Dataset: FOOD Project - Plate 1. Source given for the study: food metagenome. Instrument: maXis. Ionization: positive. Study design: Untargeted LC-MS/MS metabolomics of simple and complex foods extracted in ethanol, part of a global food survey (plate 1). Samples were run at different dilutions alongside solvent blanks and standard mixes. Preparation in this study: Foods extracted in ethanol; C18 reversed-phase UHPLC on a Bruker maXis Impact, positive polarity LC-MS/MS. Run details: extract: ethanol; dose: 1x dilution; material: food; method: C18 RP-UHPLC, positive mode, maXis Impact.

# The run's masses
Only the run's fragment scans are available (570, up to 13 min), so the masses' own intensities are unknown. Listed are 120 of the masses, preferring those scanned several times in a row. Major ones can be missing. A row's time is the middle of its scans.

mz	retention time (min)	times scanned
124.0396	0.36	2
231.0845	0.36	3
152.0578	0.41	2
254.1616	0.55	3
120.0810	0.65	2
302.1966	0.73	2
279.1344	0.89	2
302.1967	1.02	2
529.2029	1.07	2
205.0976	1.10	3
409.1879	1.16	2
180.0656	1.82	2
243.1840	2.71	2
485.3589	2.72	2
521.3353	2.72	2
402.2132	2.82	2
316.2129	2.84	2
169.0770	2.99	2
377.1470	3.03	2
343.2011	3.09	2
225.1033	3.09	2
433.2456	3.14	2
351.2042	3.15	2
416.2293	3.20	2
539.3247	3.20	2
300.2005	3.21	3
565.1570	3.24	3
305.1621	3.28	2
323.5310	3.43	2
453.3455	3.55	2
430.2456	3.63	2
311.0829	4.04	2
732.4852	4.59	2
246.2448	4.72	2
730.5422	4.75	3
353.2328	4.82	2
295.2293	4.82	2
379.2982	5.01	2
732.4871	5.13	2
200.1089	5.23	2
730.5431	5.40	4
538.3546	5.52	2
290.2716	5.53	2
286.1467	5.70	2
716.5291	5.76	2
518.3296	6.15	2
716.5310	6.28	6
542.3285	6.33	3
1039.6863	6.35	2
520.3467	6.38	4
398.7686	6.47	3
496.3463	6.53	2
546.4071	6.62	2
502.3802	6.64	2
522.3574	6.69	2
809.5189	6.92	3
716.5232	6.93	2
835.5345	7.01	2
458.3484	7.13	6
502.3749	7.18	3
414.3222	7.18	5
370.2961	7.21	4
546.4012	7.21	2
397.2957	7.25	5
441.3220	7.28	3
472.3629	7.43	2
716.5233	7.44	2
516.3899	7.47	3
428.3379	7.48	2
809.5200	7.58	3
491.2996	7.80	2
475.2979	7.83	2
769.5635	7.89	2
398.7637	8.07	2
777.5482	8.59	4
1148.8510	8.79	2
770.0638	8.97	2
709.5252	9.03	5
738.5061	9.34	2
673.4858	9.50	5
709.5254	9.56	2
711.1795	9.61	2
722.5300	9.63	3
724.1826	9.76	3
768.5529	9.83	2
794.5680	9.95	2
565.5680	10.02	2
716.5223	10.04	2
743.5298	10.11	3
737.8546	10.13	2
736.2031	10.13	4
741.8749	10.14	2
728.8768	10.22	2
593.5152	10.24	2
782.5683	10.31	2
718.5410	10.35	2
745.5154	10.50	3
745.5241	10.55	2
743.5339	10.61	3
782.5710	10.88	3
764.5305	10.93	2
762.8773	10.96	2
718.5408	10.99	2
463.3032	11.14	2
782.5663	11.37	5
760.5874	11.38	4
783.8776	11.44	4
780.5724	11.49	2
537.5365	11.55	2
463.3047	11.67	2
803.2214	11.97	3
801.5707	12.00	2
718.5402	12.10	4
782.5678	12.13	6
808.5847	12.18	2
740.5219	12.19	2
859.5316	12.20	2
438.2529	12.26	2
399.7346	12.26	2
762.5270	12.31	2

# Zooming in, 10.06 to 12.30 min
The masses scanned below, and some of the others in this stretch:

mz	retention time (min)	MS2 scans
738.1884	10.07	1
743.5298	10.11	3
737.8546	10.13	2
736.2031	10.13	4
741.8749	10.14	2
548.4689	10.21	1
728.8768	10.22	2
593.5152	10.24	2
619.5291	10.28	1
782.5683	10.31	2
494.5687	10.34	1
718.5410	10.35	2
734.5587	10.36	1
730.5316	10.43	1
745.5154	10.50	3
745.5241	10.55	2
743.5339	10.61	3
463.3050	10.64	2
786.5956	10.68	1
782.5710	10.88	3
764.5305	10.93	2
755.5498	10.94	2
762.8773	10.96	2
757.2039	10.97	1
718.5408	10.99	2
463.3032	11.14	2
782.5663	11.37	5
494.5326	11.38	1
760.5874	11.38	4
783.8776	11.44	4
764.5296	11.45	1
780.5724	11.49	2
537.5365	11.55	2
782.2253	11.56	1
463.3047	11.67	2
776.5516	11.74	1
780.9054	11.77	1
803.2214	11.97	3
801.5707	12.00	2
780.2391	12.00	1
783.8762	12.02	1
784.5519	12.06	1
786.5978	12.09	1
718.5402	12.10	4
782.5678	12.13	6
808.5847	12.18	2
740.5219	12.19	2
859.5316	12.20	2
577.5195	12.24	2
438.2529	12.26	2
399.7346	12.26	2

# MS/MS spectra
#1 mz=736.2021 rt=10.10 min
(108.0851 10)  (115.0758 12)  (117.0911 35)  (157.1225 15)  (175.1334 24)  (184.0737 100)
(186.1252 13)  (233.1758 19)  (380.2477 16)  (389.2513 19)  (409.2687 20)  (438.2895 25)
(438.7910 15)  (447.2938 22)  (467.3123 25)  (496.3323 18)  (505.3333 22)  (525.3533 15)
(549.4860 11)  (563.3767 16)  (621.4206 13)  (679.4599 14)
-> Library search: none. Formula: undetermined.

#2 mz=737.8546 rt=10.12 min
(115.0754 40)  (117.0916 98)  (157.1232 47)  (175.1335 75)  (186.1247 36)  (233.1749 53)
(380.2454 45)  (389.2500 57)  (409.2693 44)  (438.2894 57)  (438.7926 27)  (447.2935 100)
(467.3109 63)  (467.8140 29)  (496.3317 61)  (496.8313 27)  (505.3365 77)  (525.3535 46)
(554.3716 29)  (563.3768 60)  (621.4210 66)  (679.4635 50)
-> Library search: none. Formula: undetermined. Low-mass fragments fit 157.1232 C9H17O2+.

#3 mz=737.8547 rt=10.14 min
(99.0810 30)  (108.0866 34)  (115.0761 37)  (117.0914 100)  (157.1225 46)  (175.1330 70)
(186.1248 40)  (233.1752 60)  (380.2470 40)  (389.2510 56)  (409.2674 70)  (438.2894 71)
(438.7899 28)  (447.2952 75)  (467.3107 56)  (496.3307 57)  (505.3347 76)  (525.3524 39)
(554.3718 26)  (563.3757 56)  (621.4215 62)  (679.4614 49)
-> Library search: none. Formula: undetermined. Low-mass fragments fit 115.0761 C6H11O2+.

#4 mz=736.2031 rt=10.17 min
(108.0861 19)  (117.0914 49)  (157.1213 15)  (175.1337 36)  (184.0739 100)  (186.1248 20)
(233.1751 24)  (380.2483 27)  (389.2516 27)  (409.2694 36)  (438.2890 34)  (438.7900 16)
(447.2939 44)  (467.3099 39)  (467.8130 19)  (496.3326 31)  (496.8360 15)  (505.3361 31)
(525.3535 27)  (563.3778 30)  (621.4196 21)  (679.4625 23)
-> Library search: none. Formula: undetermined.

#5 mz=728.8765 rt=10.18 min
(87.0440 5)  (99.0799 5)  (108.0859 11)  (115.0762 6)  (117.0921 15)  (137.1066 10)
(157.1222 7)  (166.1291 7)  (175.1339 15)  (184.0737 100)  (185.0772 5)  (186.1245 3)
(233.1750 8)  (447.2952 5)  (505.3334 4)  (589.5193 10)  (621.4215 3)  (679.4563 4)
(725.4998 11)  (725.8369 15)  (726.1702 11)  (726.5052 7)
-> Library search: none. Formula: undetermined. Low-mass fragments fit 117.0921 C6H13O2+, 115.0762 C6H11O2+, 87.0440 C4H7O2+.

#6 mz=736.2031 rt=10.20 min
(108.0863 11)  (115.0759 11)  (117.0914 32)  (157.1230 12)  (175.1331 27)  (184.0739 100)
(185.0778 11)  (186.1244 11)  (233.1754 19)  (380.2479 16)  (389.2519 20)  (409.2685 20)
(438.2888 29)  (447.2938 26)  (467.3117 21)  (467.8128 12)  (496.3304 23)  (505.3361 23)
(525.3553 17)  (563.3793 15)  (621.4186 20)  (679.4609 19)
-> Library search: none. Formula: undetermined.

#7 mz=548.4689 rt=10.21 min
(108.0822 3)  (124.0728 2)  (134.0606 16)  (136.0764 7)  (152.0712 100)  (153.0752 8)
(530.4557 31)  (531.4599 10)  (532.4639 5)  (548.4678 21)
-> Ion C34H62NO4+, likely [M+H]+ of C34H61NO4; structure open.
Possible structures for C34H61NO4 [M+H]+ (probability):
  0.21 CCCCCCCCCCCCCCCCCCCCCCCCCC(=O)NCC(O)c1ccc(O)c(O)c1 (in silico)
  0.79 other

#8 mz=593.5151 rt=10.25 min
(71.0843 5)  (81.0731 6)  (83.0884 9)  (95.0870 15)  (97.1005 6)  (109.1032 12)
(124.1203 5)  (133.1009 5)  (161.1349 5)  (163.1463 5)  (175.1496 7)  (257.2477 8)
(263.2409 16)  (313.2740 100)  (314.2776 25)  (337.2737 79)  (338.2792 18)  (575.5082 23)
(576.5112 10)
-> Best ion formula, uncertain: C37H69O5+.

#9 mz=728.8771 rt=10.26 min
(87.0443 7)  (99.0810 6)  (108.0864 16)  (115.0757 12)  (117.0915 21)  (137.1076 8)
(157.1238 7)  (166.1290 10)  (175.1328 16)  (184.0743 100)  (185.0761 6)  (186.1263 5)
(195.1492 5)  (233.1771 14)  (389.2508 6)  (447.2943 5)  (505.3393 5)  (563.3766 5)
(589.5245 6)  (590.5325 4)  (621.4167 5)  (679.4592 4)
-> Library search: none. Formula: undetermined. Low-mass fragments fit 157.1238 C9H17O2+, 137.1076 C8H13N2+, 87.0443 C4H7O2+.

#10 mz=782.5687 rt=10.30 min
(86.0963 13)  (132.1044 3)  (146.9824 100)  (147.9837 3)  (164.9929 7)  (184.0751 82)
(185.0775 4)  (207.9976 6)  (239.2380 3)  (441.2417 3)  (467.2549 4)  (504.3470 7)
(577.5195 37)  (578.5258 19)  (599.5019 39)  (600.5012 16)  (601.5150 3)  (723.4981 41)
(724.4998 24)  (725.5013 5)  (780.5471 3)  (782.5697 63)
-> [M+Na]+ of PC 34:1, C42H82NO8P.

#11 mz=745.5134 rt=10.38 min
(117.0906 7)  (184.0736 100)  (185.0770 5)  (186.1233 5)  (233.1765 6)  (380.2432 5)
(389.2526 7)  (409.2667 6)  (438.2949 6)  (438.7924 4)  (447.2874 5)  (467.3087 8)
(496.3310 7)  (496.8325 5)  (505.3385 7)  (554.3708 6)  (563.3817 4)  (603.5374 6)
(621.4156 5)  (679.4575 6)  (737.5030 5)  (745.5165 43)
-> A weak lead: PS O-33:4, C39H70NO9P, [M+NH4]+.

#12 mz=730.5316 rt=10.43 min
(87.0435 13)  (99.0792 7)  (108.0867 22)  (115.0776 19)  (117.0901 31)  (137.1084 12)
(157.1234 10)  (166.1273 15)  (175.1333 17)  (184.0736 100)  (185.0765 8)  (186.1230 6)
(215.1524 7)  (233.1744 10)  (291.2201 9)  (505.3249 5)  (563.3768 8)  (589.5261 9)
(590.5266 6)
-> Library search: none. Formula: undetermined. Low-mass fragments fit 157.1234 C9H17O2+, 137.1084 C8H13N2+, 87.0435 C4H7O2+.

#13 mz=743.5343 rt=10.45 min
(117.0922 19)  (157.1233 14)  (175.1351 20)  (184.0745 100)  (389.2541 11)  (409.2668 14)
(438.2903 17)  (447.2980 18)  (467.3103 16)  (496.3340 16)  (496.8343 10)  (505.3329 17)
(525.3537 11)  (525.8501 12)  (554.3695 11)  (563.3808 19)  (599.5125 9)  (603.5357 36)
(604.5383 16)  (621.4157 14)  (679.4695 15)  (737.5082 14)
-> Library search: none. Formula: undetermined. Low-mass fragments fit 157.1233 C9H17O2+, 117.0922 C6H13O2+.

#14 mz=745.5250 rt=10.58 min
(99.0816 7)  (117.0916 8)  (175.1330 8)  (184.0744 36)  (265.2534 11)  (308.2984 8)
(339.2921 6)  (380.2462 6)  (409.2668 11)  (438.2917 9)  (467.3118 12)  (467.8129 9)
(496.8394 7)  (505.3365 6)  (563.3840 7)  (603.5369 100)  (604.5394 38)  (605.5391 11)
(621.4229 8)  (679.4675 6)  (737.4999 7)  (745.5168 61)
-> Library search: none. Formula: undetermined. Low-mass fragments fit 99.0816 C6H11O+.

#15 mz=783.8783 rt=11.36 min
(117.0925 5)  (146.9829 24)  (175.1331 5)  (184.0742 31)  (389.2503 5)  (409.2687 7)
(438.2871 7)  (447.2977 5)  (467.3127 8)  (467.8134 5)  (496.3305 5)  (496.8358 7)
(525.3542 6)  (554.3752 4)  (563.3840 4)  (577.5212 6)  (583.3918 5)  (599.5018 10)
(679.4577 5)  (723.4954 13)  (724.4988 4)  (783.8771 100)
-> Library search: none. Formula: undetermined.

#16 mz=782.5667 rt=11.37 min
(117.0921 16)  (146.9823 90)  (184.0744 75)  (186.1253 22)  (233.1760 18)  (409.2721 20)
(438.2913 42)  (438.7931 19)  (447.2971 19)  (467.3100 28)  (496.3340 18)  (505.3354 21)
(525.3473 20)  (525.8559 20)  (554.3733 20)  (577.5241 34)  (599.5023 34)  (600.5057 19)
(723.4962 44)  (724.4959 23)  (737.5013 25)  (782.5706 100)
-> Ion C42H82NNaO8P+, likely [M+Na]+ of C42H82NO8P; structure open.

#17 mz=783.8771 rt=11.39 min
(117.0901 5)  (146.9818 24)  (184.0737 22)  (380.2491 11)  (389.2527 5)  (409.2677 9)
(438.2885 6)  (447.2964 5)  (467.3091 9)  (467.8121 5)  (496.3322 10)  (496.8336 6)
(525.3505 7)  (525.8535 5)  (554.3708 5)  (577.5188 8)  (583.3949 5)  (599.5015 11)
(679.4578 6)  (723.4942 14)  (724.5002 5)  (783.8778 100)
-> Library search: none. Formula: undetermined.

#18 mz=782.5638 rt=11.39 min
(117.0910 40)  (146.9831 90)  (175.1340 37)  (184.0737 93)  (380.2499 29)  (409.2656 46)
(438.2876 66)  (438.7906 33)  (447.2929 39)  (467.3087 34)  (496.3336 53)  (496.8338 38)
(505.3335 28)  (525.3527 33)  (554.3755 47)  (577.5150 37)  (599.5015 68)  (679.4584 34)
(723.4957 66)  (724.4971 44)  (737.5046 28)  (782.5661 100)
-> Best ion formula, uncertain: C42H82NNaO8P+. Class: Glycerophospholipids. A better scan would help confirm this.

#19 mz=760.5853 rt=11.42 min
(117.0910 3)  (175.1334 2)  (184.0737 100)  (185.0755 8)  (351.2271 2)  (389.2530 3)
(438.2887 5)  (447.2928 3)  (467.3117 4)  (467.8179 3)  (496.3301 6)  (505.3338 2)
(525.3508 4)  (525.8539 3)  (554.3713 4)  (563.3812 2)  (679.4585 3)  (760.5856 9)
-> Appears at about the same time as scan 16, and together they fit one molecule, C42H82NO8P, as [M+Na]+ there and [M+H]+ here. Level 3: PC 34:1 | C42H82NO8P | [M+H]+.

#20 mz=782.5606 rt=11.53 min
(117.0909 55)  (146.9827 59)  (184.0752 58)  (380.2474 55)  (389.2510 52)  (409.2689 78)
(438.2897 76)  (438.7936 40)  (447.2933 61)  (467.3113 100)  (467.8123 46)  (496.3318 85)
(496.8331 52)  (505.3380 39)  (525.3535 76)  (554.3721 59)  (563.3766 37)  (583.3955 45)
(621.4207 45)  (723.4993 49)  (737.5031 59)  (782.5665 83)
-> Appears at about the same time as scan 19, and together they fit one molecule, C42H82NO8P, as [M+H]+ there and [M+Na]+ here. From this scan alone: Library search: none. Formula: undetermined. Mass differences fit C2H7N to 737.5031.

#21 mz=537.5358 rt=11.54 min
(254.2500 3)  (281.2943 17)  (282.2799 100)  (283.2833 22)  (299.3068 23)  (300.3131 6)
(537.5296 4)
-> [M+H]+ of C34H68N2O2; a weak lead is N-[2-(hexadecanoylamino)ethyl]hexadecanamide, CCCCCCCCCCCCCCCC(=O)NCCNC(=O)CCCCCCCCCCCCCCC or something close to it. Class: Fatty Acyls.

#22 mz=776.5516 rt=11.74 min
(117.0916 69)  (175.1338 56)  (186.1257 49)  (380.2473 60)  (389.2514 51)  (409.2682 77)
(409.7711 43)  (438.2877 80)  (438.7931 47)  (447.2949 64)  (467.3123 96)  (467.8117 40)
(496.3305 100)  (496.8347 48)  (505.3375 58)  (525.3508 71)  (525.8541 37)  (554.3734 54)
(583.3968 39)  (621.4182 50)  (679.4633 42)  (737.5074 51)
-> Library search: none. Formula: undetermined.

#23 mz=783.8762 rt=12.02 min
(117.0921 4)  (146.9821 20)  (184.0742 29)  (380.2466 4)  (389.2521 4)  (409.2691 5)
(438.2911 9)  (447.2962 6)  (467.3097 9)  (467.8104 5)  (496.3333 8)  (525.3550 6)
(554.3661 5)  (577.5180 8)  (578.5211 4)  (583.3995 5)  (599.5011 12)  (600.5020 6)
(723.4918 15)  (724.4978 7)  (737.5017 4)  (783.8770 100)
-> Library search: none. Formula: undetermined. Low-mass fragments fit 117.0921 C6H13O2+.

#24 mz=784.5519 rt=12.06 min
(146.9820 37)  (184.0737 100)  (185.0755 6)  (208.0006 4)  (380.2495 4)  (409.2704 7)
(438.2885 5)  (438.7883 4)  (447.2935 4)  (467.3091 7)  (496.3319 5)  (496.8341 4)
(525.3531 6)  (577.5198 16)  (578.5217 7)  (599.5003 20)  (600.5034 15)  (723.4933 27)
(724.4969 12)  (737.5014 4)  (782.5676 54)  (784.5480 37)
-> Ion C43H79NO9P+, likely [M+H]+ of C43H78NO9P; structure open. Class: Glycerophospholipids.

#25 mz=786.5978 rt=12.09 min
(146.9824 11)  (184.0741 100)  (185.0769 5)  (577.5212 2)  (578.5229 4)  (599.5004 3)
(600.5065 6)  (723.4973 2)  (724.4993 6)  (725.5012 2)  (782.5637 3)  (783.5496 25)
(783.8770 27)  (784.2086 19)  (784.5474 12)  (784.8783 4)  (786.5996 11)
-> Best ion formula, uncertain: C44H85NO8P+. A better scan would help confirm this.

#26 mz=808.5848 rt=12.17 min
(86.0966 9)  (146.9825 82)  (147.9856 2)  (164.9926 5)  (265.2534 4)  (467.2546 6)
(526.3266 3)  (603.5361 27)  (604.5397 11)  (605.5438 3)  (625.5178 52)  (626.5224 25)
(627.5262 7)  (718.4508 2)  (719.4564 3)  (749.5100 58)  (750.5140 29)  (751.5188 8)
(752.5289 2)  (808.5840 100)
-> Ion C44H84NNaO8P+, likely [M+Na]+ of C44H84NO8P; structure open. Class: Glycerophospholipids.

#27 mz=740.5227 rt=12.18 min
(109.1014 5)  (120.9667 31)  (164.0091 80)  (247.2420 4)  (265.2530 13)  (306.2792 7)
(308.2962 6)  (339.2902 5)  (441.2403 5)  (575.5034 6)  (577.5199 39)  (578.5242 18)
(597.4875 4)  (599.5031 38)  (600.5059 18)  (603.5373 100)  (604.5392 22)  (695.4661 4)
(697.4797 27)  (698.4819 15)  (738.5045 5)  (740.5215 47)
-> A weak lead: PE 36:4, C41H74NO8P, [M+H]+. A better scan would help confirm this.

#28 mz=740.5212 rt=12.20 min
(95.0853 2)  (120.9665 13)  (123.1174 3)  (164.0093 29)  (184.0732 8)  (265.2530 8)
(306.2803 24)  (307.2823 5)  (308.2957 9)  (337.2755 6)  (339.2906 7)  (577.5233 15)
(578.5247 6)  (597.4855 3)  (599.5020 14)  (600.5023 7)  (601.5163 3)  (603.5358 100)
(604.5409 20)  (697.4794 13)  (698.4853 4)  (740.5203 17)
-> Best ion formula, uncertain: C41H75NO8P+. Class: Glycerophospholipids. A better scan would help confirm this.

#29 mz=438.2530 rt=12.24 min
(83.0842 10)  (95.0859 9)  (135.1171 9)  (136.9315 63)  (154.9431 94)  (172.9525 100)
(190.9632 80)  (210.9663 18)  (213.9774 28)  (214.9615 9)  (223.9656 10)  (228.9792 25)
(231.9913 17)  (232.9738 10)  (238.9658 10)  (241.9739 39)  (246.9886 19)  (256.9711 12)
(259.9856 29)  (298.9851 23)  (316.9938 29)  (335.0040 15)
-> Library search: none. Formula: undetermined. Low-mass fragments fit 135.1171 C10H15+, 95.0859 C7H11+.

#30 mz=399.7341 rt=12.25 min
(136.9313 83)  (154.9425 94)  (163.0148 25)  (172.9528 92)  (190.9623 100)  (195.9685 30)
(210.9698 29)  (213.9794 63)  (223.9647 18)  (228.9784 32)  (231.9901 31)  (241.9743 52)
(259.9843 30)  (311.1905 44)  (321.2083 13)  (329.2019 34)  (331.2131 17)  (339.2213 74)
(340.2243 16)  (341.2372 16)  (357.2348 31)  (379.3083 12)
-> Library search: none. Formula: undetermined.

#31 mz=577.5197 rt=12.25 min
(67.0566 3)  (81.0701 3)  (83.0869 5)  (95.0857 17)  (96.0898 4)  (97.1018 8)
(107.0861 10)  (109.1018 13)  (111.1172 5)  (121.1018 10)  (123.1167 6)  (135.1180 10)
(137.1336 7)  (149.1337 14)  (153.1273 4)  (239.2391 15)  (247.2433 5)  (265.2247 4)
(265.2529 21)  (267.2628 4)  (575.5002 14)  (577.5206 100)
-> Ion formula C37H69O4+; adduct and structure open. Class: Glycerolipids.

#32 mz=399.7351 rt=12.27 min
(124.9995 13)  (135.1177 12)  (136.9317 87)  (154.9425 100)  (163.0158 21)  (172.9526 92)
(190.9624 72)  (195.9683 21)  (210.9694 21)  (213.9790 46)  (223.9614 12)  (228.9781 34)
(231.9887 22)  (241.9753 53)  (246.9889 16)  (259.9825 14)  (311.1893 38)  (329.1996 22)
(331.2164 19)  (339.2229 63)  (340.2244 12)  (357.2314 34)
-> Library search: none. Formula: undetermined. Low-mass fragments fit 135.1177 C10H15+.

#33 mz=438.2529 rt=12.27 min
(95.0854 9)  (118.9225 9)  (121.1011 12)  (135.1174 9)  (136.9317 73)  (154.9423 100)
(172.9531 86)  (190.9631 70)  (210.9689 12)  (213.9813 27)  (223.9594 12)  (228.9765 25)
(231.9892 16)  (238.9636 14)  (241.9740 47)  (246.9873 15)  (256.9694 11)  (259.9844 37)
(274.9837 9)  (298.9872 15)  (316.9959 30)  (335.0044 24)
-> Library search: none. Formula: undetermined. Low-mass fragments fit 135.1174 C10H15+, 121.1011 C9H13+, 95.0854 C7H11+.

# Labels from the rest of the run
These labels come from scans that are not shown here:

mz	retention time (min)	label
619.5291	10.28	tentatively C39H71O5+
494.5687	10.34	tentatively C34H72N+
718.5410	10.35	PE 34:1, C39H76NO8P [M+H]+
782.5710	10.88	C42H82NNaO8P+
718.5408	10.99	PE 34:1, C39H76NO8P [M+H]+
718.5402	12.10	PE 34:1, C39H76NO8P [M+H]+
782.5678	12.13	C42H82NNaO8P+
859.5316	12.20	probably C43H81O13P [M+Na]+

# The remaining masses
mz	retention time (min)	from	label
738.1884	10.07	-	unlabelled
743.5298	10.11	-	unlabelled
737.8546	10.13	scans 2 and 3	unlabelled
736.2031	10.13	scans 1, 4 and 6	unlabelled
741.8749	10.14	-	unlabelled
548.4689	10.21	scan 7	probably C34H61NO4 [M+H]+
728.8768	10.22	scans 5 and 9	unlabelled
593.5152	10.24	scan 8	tentatively C37H69O5+
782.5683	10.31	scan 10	PC 34:1, C42H82NO8P [M+Na]+
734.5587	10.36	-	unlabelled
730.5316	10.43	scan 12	unlabelled
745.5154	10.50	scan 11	tentatively PS O-33:4, C39H70NO9P [M+NH4]+
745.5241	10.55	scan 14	unlabelled
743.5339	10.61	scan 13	unlabelled
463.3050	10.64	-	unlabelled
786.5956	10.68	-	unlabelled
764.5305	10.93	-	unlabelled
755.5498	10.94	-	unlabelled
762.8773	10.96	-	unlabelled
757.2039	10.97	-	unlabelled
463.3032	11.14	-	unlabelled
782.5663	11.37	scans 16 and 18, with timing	probably [M+Na]+ of the molecule that gives 760.5874 (PC 34:1)
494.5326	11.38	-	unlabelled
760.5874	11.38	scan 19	PC 34:1, C42H82NO8P [M+H]+
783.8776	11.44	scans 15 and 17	unlabelled
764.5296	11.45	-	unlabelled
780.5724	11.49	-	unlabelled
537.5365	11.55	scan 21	tentatively N-[2-(hexadecanoylamino)ethyl]hexadecanamide or an isomer, C34H68N2O2 [M+H]+, usually a lab contaminant
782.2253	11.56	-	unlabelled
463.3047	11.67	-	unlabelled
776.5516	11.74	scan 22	unlabelled
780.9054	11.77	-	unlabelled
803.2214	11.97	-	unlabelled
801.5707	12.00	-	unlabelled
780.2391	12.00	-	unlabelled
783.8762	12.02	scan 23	unlabelled
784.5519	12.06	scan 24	probably C43H78NO9P [M+H]+
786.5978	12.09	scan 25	tentatively C44H85NO8P+
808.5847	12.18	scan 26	probably C44H84NO8P [M+Na]+
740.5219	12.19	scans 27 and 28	tentatively PE 36:4, C41H74NO8P [M+H]+
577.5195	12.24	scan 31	C37H69O4+
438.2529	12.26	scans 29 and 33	unlabelled
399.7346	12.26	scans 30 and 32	unlabelled

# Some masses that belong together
- At 11.38 min, 2 masses probably come from one molecule, PC 34:1 (C42H82NO8P): 760.5874 [M+H]+ and 782.5663 [M+Na]+.